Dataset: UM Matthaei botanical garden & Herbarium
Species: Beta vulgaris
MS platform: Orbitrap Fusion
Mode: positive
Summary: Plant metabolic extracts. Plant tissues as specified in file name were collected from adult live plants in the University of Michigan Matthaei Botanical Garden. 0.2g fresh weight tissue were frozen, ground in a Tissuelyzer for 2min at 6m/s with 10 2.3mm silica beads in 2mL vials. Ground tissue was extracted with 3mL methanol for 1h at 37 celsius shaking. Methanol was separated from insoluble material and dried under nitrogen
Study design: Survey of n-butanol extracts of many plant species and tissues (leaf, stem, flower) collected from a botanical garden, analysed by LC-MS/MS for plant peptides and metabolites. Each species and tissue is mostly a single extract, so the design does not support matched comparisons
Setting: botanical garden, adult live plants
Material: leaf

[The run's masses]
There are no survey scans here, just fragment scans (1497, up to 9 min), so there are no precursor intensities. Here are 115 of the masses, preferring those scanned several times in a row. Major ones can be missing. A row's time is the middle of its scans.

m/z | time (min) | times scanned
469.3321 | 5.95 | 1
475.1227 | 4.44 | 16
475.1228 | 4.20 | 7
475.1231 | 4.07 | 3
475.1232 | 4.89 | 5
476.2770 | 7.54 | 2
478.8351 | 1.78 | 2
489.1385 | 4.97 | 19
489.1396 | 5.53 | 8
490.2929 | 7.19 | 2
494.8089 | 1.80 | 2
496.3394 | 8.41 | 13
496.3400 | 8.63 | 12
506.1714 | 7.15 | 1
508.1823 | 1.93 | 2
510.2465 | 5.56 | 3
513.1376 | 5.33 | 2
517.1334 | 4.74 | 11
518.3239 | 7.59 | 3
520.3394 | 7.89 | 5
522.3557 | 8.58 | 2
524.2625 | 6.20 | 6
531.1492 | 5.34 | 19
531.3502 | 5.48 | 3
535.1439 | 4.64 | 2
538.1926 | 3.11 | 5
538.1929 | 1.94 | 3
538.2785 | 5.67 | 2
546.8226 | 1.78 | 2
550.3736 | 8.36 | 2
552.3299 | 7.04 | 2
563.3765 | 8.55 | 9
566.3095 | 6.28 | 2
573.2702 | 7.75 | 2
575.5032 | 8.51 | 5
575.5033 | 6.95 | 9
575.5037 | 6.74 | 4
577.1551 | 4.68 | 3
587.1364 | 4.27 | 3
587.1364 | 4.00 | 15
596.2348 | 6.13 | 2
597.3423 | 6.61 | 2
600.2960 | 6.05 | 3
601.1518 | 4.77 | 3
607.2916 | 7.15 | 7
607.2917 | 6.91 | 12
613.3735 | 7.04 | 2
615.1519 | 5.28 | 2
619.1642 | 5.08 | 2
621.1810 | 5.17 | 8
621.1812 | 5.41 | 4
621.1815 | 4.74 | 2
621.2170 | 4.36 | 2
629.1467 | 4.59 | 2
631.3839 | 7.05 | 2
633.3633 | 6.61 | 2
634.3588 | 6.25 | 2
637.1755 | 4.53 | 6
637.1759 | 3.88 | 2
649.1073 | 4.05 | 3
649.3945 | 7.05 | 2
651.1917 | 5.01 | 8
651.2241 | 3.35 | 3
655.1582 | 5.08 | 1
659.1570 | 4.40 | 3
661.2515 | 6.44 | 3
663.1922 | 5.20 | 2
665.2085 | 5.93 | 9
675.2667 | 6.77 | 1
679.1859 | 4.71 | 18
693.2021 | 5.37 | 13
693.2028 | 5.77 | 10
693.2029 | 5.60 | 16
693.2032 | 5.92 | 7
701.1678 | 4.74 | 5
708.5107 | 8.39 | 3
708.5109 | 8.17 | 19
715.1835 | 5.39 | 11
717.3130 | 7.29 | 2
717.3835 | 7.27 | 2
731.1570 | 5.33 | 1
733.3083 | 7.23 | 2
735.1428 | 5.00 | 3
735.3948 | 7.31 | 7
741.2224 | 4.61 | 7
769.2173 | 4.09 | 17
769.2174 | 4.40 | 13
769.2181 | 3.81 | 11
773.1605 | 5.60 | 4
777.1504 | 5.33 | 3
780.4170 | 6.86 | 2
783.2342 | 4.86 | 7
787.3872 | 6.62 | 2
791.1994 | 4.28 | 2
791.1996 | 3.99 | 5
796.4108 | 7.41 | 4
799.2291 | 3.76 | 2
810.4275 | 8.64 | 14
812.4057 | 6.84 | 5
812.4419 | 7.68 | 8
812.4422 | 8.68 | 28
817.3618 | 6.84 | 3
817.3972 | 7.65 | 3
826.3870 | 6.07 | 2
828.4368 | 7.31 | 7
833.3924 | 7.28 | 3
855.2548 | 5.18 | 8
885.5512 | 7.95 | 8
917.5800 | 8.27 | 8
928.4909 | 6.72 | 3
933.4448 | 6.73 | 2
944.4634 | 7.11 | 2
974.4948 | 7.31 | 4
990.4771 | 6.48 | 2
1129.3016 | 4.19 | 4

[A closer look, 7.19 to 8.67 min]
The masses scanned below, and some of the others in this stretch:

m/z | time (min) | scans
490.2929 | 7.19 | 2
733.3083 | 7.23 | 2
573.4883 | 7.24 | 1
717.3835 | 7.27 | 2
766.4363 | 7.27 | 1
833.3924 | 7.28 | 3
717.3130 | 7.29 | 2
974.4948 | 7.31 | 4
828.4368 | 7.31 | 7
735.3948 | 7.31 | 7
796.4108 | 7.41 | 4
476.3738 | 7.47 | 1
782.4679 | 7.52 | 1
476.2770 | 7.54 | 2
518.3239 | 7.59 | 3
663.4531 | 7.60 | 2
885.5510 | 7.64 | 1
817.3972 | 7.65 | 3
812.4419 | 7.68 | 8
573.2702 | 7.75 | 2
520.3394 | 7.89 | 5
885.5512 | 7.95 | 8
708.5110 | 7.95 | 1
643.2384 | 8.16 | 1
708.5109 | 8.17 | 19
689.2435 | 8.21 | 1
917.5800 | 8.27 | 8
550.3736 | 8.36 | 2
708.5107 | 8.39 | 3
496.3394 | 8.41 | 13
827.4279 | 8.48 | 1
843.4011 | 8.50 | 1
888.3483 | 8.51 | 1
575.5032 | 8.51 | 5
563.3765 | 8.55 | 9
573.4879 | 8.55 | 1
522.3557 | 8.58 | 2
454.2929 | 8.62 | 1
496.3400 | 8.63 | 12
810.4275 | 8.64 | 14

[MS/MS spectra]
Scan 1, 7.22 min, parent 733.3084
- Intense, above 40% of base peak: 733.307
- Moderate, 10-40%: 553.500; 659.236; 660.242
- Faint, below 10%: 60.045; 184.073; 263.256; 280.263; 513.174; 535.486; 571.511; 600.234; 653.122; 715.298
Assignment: Neutral losses: H2O to 715.298. Fragments with one fitting formula: 60.045 C2H6NO+.

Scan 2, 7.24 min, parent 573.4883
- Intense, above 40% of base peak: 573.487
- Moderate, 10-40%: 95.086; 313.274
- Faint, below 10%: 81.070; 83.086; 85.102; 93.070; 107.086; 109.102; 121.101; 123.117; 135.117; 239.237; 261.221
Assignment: Ion formula probably C37H65O4+. (p = 0.81).
Assigned peaks:
- 573.487: precursor
- 313.274: C19H37O3+
- 261.221: C18H29O+
- 239.237: C16H31O+
- 135.117: C10H15+
- 123.117: C9H15+
- 121.101: C9H13+
- 109.102: C8H13+
- 107.086: C8H11+
- 95.086: C7H11+
- 93.070: C7H9+
- 85.102: C6H13+
- 83.086: C6H11+
- 81.070: C6H9+

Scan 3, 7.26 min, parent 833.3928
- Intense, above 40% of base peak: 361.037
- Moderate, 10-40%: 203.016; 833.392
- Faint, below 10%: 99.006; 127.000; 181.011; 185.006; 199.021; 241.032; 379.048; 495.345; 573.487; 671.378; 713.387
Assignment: C41H62NaO16+; most likely C41H62O16 as [M+Na]+. No structure assigned. (p = 0.95). Likely class: Prenol lipids.
Chance of each structure for C41H62O16 [M+Na]+:
- Betavulgaroside VII, CC1(C)CCC2(C(=O)O)CCC3(C)C(=CCC4C5(C)CCC(OC6OC(C(=O)O)C(O)C(OC(OCC(=O)O)C(O)C(=O)O)C6O)C(C)(CO)C5CCC43C)C2C1, p=45%
- none of these, p=55%
Assigned peaks:
- 833.392: precursor
- 361.037: C11H14NaO12+
- 241.032: C8H10NaO7+
- 203.016: C5H8NaO7+
- 99.006: C2H4NaO3+

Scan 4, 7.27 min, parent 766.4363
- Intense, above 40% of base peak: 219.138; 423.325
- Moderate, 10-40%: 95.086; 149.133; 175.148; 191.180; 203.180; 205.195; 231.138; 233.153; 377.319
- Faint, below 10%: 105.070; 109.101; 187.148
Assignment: Tentatively Pfaffoside A, CC12CCC3(C(=O)O)C(C1)C1=CCC4C5(C)CCC(OC6OC(C(=O)O)C(O)C(O)C6OC6OCC(O)C(O)C6O)C(C)(C)C5CCC4(C)C1(C)CC23 or a related isomer (C40H60O13, [M+NH4]+). (p = 0.52).
Assigned peaks:
- 423.325: C29H43O2+
- 377.319: C28H41+
- 233.153: C15H21O2+
- 231.138: C15H19O2+
- 219.138: C14H19O2+
- 205.195: C15H25+
- 203.180: C15H23+
- 191.180: C14H23+
- 187.148: C14H19+
- 175.148: C13H19+
- 149.133: C11H17+
- 109.101: C8H13+
- 105.070: C8H9+
- 95.086: C7H11+

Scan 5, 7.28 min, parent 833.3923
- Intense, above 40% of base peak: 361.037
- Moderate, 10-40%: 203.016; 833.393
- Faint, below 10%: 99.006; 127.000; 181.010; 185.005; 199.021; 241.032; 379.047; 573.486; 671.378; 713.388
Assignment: C41H62NaO16+; most likely C41H62O16 as [M+Na]+. No structure assigned. (p = 0.96). Likely class: Prenol lipids.
Chance of each structure for C41H62O16 [M+Na]+:
- Betavulgaroside VII, CC1(C)CCC2(C(=O)O)CCC3(C)C(=CCC4C5(C)CCC(OC6OC(C(=O)O)C(O)C(OC(OCC(=O)O)C(O)C(=O)O)C6O)C(C)(CO)C5CCC43C)C2C1, p=45%
- none of these, p=55%
Assigned peaks:
- 833.393: precursor
- 361.037: C11H14NaO12+
- 241.032: C8H10NaO7+
- 203.016: C5H8NaO7+
- 99.006: C2H4NaO3+

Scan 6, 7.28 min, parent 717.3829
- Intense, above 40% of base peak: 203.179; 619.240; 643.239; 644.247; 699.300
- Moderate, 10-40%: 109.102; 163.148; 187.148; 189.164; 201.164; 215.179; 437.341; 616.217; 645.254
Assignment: Ion formula probably C39H57O12+. Another ion of the same compound would help confirm this.

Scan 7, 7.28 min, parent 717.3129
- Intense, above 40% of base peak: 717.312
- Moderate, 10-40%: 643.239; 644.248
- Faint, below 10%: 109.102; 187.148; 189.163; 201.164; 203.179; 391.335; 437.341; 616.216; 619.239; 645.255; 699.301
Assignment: Neutral losses: H2O to 699.301. Ranked ion formulas (unconfirmed): C37H49O14+, score 0.80. Top candidate: [M+H]+ of C37H48O14. If C37H49O14+: fragments: 699.301 C37H47O13+, 645.255 C33H41O13+, 643.239 C33H39O13+, 619.239 C31H39O13+, 437.341 C30H45O2+, 391.335 C29H43+, 203.179 C15H23+, 201.164 C15H21+, 189.163 C14H21+, 187.148 C14H19+, 109.102 C8H13+.

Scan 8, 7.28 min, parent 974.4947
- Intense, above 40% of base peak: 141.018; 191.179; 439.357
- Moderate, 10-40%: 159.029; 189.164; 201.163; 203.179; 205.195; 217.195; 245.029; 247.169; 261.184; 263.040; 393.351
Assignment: Betavulgaroside III, CC1(C)CCC2(C(=O)OC3OC(CO)C(O)C(O)C3O)CCC3(C)C(=CCC4C5(C)CCC(OC6OC(C(=O)O)C(O)C(OC(OCC(=O)O)C(O)C(=O)O)C6O)C(C)(C)C5CCC43C)C2C1 or a close isomer (C47H72O20, [M+NH4]+). (p = 0.90). Likely class: Prenol lipids.
Chance of each structure for C47H72O20 [M+NH4]+:
- Betavulgaroside III, CC1(C)CCC2(C(=O)OC3OC(CO)C(O)C(O)C3O)CCC3(C)C(=CCC4C5(C)CCC(OC6OC(C(=O)O)C(O)C(OC(OCC(=O)O)C(O)C(=O)O)C6O)C(C)(C)C5CCC43C)C2C1, p=10%
- none of these, p=90%
Assigned peaks:
- 439.357: C30H47O2+
- 393.351: C29H45+
- 263.040: C9H11O9+
- 261.184: C17H25O2+
- 247.169: C16H23O2+
- 245.029: C9H9O8+
- 217.195: C16H25+
- 205.195: C15H25+
- 203.179: C15H23+
- 201.163: C15H21+
- 191.179: C14H23+
- 189.164: C14H21+
- 159.029: C6H7O5+
- 141.018: C6H5O4+

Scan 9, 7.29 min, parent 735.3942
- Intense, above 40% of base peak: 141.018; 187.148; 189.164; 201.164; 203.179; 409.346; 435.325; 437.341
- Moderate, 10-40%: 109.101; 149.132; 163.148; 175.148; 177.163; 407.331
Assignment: C39H59O13+; most likely C39H58O13 as [M+H]+. No structure assigned. (p = 0.77). Likely class: Prenol lipids.
Assigned peaks:
- 437.341: C30H45O2+
- 435.325: C30H43O2+
- 409.346: C29H45O+
- 407.331: C29H43O+
- 203.179: C15H23+
- 201.164: C15H21+
- 189.164: C14H21+
- 187.148: C14H19+
- 177.163: C13H21+
- 175.148: C13H19+
- 163.148: C12H19+
- 149.132: C11H17+
- 141.018: C6H5O4+
- 109.101: C8H13+

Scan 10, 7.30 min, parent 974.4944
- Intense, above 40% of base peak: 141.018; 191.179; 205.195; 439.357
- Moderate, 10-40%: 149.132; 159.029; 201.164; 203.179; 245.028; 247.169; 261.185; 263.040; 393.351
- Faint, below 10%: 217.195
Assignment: Betavulgaroside III, CC1(C)CCC2(C(=O)OC3OC(CO)C(O)C(O)C3O)CCC3(C)C(=CCC4C5(C)CCC(OC6OC(C(=O)O)C(O)C(OC(OCC(=O)O)C(O)C(=O)O)C6O)C(C)(C)C5CCC43C)C2C1 or a close isomer (C47H72O20, [M+NH4]+). (p = 0.90). Likely class: Prenol lipids.
Chance of each structure for C47H72O20 [M+NH4]+:
- Betavulgaroside III, CC1(C)CCC2(C(=O)OC3OC(CO)C(O)C(O)C3O)CCC3(C)C(=CCC4C5(C)CCC(OC6OC(C(=O)O)C(O)C(OC(OCC(=O)O)C(O)C(=O)O)C6O)C(C)(C)C5CCC43C)C2C1, p=10%
- none of these, p=90%
Assigned peaks:
- 439.357: C30H47O2+
- 393.351: C29H45+
- 263.040: C9H11O9+
- 261.185: C17H25O2+
- 247.169: C16H23O2+
- 245.028: C9H9O8+
- 217.195: C16H25+
- 205.195: C15H25+
- 203.179: C15H23+
- 201.164: C15H21+
- 191.179: C14H23+
- 159.029: C6H7O5+
- 149.132: C11H17+
- 141.018: C6H5O4+

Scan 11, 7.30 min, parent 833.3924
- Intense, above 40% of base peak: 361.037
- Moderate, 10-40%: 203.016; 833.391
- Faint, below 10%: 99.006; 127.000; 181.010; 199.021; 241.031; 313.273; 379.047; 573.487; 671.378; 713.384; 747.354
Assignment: C41H62NaO16+; most likely C41H62O16 as [M+Na]+. No structure assigned. (p = 0.94). Likely class: Prenol lipids.
Chance of each structure for C41H62O16 [M+Na]+:
- Betavulgaroside VII, CC1(C)CCC2(C(=O)O)CCC3(C)C(=CCC4C5(C)CCC(OC6OC(C(=O)O)C(O)C(OC(OCC(=O)O)C(O)C(=O)O)C6O)C(C)(CO)C5CCC43C)C2C1, p=45%
- none of these, p=55%
Assigned peaks:
- 833.391: precursor
- 361.037: C11H14NaO12+
- 203.016: C5H8NaO7+
- 99.006: C2H4NaO3+

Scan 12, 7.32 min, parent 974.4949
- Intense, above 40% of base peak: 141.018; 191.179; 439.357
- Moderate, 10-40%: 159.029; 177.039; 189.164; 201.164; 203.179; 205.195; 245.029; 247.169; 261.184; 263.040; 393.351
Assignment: Betavulgaroside III, CC1(C)CCC2(C(=O)OC3OC(CO)C(O)C(O)C3O)CCC3(C)C(=CCC4C5(C)CCC(OC6OC(C(=O)O)C(O)C(OC(OCC(=O)O)C(O)C(=O)O)C6O)C(C)(C)C5CCC43C)C2C1 or a close isomer (C47H72O20, [M+NH4]+). (p = 0.90). Likely class: Prenol lipids.
Chance of each structure for C47H72O20 [M+NH4]+:
- Betavulgaroside III, CC1(C)CCC2(C(=O)OC3OC(CO)C(O)C(O)C3O)CCC3(C)C(=CCC4C5(C)CCC(OC6OC(C(=O)O)C(O)C(OC(OCC(=O)O)C(O)C(=O)O)C6O)C(C)(C)C5CCC43C)C2C1, p=10%
- none of these, p=90%
Assigned peaks:
- 439.357: C30H47O2+
- 393.351: C29H45+
- 263.040: C9H11O9+
- 261.184: C17H25O2+
- 247.169: C16H23O2+
- 245.029: C9H9O8+
- 205.195: C15H25+
- 203.179: C15H23+
- 201.164: C15H21+
- 191.179: C14H23+
- 189.164: C14H21+
- 177.039: C6H9O6+
- 159.029: C6H7O5+
- 141.018: C6H5O4+

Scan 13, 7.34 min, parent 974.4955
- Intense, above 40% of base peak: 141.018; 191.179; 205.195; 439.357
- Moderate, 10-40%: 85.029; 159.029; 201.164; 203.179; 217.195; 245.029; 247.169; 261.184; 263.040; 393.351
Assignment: Betavulgaroside III, CC1(C)CCC2(C(=O)OC3OC(CO)C(O)C(O)C3O)CCC3(C)C(=CCC4C5(C)CCC(OC6OC(C(=O)O)C(O)C(OC(OCC(=O)O)C(O)C(=O)O)C6O)C(C)(C)C5CCC43C)C2C1 or a close isomer (C47H72O20, [M+NH4]+). (p = 0.90).
Chance of each structure for C47H72O20 [M+NH4]+:
- Betavulgaroside III, CC1(C)CCC2(C(=O)OC3OC(CO)C(O)C(O)C3O)CCC3(C)C(=CCC4C5(C)CCC(OC6OC(C(=O)O)C(O)C(OC(OCC(=O)O)C(O)C(=O)O)C6O)C(C)(C)C5CCC43C)C2C1, p=10%
- none of these, p=90%
Assigned peaks:
- 439.357: C30H47O2+
- 393.351: C29H45+
- 263.040: C9H11O9+
- 261.184: C17H25O2+
- 247.169: C16H23O2+
- 245.029: C9H9O8+
- 217.195: C16H25+
- 205.195: C15H25+
- 203.179: C15H23+
- 201.164: C15H21+
- 191.179: C14H23+
- 159.029: C6H7O5+
- 141.018: C6H5O4+
- 85.029: C4H5O2+

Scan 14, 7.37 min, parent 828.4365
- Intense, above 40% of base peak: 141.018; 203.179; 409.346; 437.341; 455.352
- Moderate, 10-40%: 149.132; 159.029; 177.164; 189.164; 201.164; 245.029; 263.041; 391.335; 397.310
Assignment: Comes out with scan 3, and together they fit one molecule, C41H62O16, as [M+Na]+ there and [M+NH4]+ here. Tentatively Betavulgaroside VII, CC1(C)CCC2(C(=O)O)CCC3(C)C(=CCC4C5(C)CCC(OC6OC(C(=O)O)C(O)C(OC(OCC(=O)O)C(O)C(=O)O)C6O)C(C)(CO)C5CCC43C)C2C1 or a related isomer (C41H62O16, [M+NH4]+). (p = 0.51). Likely class: Prenol lipids.
Chance of each structure for C41H62O16 [M+NH4]+:
- Betavulgaroside VII, CC1(C)CCC2(C(=O)O)CCC3(C)C(=CCC4C5(C)CCC(OC6OC(C(=O)O)C(O)C(OC(OCC(=O)O)C(O)C(=O)O)C6O)C(C)(CO)C5CCC43C)C2C1, p=23%
- none of these, p=77%
Assigned peaks:
- 455.352: C30H47O3+
- 437.341: C30H45O2+
- 409.346: C29H45O+
- 397.310: C27H41O2+
- 391.335: C29H43+
- 263.041: C9H11O9+
- 245.029: C9H9O8+
- 203.179: C15H23+
- 201.164: C15H21+
- 189.164: C14H21+
- 177.164: C13H21+
- 159.029: C6H7O5+
- 149.132: C11H17+
- 141.018: C6H5O4+

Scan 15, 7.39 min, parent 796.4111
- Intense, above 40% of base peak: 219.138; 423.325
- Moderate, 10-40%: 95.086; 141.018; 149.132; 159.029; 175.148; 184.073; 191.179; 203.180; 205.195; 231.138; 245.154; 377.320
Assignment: C40H62NO15+; most likely C40H58O15 as [M+NH4]+. No structure assigned. (p = 0.93).
Assigned peaks:
- 423.325: C29H43O2+
- 377.320: C28H41+
- 245.154: C16H21O2+
- 231.138: C15H19O2+
- 219.138: C14H19O2+
- 205.195: C15H25+
- 203.180: C15H23+
- 191.179: C14H23+
- 175.148: C13H19+
- 159.029: C6H7O5+
- 149.132: C11H17+
- 141.018: C6H5O4+
- 95.086: C7H11+

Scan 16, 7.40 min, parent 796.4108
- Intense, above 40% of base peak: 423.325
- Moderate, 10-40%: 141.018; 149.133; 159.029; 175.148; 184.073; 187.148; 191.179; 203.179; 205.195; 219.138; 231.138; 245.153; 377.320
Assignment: C40H62NO15+; most likely C40H58O15 as [M+NH4]+. No structure assigned. (p = 0.93).
Assigned peaks:
- 423.325: C29H43O2+
- 377.320: C28H41+
- 245.153: C16H21O2+
- 231.138: C15H19O2+
- 219.138: C14H19O2+
- 205.195: C15H25+
- 203.179: C15H23+
- 191.179: C14H23+
- 187.148: C14H19+
- 175.148: C13H19+
- 159.029: C6H7O5+
- 149.133: C11H17+
- 141.018: C6H5O4+

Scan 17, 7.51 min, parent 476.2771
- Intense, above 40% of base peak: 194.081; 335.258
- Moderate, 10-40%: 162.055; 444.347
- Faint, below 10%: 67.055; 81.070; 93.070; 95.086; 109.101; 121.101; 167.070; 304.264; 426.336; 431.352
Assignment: LPE 18:3, C23H42NO7P, [M+H]+; lysophosphatidylethanolamine by its class-specific fragments. Double-bond position and branching are not determined.
Assigned peaks:
- 335.258: C21H35O3+ (loss of C2H8NO4P)
- 194.081: C10H12NO3+
- 167.070: C9H11O3+
- 162.055: C9H8NO2+
- 95.086: C7H11+
- 81.070: C6H9+

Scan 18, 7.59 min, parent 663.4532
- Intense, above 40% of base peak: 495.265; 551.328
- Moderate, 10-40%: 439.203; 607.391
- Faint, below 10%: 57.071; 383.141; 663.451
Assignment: Putatively Tris(2,4-di-tert-butylphenyl)phosphate (C42H63O4P, [M+H]+): CC(C)(C)c1ccc(OP(=O)(Oc2ccc(C(C)(C)C)cc2C(C)(C)C)Oc2ccc(C(C)(C)C)cc2C(C)(C)C)c(C(C)(C)C)c1.
Assigned peaks:
- 663.451: precursor
- 607.391: C38H56O4P+ (loss of C4H8)
- 551.328: C34H48O4P+ (loss of C8H16)
- 495.265: C30H40O4P+ (loss of C12H24)
- 439.203: C26H32O4P+
- 383.141: C22H24O4P+

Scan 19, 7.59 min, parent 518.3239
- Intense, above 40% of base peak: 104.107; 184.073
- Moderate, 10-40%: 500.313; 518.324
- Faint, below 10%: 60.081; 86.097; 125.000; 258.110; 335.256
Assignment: Level 3: LPC 18:3 | C26H48NO7P | [M+H]+.
Assigned peaks:
- 518.324: precursor
- 500.313: C26H47NO6P+ (loss of H2O)
- 184.073: C5H15NO4P+
- 104.107: C5H14NO+
- 86.097: C5H12N+

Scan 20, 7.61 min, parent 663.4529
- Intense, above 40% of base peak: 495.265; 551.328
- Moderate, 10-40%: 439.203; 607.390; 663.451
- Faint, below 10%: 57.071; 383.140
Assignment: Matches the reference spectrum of Tris(2,4-di-tert-butylphenyl)phosphate. Formula C42H63O4P, ion [M+H]+, structure CC(C)(C)c1ccc(OP(=O)(Oc2ccc(C(C)(C)C)cc2C(C)(C)C)Oc2ccc(C(C)(C)C)cc2C(C)(C)C)c(C(C)(C)C)c1. (Organic phosphoric acids and derivatives).
Assigned peaks:
- 663.451: precursor
- 607.390: C38H56O4P+ (loss of C4H8)
- 551.328: C34H48O4P+ (loss of C8H16)
- 495.265: C30H40O4P+ (loss of C12H24)
- 439.203: C26H32O4P+
- 383.140: C22H24O4P+

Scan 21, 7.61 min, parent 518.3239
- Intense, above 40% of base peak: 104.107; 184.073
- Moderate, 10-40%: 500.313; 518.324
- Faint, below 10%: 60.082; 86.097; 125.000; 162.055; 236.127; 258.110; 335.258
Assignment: lysophosphatidylcholine; LPC 18:3; C26H48NO7P; [M+H]+. The chain is known only by its carbons and double bonds.
Assigned peaks:
- 518.324: precursor
- 500.313: C26H47NO6P+ (loss of H2O)
- 184.073: C5H15NO4P+
- 104.107: C5H14NO+
- 86.097: C5H12N+

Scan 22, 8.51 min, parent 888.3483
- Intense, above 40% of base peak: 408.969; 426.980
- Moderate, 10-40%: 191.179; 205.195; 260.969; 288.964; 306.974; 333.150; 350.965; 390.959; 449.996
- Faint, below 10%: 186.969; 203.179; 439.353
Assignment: Unknown.

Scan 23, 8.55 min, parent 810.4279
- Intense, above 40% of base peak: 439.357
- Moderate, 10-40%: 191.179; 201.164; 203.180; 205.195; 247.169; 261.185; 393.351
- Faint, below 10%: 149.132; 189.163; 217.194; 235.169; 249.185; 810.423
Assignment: Ion formula probably C41H64NO15+. (p = 0.62).
Chance of each structure for C41H60O15 [M+NH4]+:
- Betavulgaroside II, CC1(C)CCC2(C(=O)O)CCC3(C)C(=CCC4C5(C)CCC(OC6OC(C(=O)O)C7OC(O)(C(=O)O)C(OCC(=O)O)OC7C6O)C(C)(C)C5CCC43C)C2C1, p=19%
- CC1(C)CCC2(C(=O)OC3OC(C(=O)O)C(O)C(O)C3O)CCC3(C)C(=CCC4C5(C)CCC(OC6OC(C(=O)O)C(=O)OC6O)C(C)(C)C5CCC43C)C2C1 (in silico), p=3%
- none of these, p=78%
Assigned peaks:
- 810.423: precursor
- 439.357: C30H47O2+
- 393.351: C29H45+
- 261.185: C17H25O2+
- 249.185: C16H25O2+
- 247.169: C16H23O2+
- 235.169: C15H23O2+
- 217.194: C16H25+
- 205.195: C15H25+
- 203.180: C15H23+
- 201.164: C15H21+
- 191.179: C14H23+
- 189.163: C14H21+
- 149.132: C11H17+

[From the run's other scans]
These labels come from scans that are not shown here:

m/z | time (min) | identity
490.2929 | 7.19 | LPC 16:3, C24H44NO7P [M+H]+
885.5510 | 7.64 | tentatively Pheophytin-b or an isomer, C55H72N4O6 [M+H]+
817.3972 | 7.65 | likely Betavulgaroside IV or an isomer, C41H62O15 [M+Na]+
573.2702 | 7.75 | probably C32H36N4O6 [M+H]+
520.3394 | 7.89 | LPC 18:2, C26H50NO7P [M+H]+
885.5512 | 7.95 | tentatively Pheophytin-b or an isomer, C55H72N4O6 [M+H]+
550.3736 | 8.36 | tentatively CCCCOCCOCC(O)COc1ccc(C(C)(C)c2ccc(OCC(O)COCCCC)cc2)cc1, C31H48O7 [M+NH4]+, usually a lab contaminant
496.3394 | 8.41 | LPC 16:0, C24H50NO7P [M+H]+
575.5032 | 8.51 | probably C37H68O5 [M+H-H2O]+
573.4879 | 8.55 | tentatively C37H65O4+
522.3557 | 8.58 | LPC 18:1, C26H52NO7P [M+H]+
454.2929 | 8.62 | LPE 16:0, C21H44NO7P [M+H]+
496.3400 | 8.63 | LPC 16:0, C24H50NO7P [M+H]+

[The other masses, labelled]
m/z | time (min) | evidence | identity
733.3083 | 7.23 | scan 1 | unassigned
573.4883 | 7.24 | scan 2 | tentatively C37H65O4+
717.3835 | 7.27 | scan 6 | tentatively C39H57O12+
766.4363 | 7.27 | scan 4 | tentatively Pfaffoside A or an isomer, C40H60O13 [M+NH4]+
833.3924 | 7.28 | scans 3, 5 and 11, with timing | probably [M+Na]+ of the molecule that gives 828.4368 (tentatively Betavulgaroside VII or an isomer)
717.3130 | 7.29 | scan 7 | unassigned
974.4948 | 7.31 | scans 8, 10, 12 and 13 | Betavulgaroside III or an isomer, C47H72O20 [M+NH4]+
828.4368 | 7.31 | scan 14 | tentatively Betavulgaroside VII or an isomer, C41H62O16 [M+NH4]+
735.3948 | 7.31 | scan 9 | probably C39H58O13 [M+H]+
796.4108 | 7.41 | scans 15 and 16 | probably C40H58O15 [M+NH4]+
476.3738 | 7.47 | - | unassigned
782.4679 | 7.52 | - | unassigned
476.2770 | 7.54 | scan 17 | LPE 18:3, C23H42NO7P [M+H]+
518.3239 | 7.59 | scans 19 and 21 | LPC 18:3, C26H48NO7P [M+H]+
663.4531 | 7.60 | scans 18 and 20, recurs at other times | putatively Tris(2,4-di-tert-butylphenyl)phosphate, C42H63O4P [M+H]+, usually a lab contaminant (perhaps background, or a peak's tail)
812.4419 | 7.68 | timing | probably [M+NH4]+ of the molecule that gives 817.3972 (likely Betavulgaroside IV or an isomer)
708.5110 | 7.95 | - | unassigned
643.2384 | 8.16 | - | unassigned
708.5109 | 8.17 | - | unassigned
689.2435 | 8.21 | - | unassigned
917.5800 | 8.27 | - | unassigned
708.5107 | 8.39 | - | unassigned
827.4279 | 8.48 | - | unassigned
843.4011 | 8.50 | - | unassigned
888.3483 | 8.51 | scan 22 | unassigned
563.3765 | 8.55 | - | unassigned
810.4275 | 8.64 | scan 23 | tentatively C41H64NO15+

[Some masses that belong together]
- At 7.31 min, 2 masses probably come from one molecule, tentatively Betavulgaroside VII or an isomer (C41H62O16): 828.4368 [M+NH4]+ and 833.3924 [M+Na]+.
- At 7.65 min, 2 masses probably come from one molecule, likely Betavulgaroside IV or an isomer (C41H62O15): 817.3972 [M+Na]+ and 812.4419 [M+NH4]+.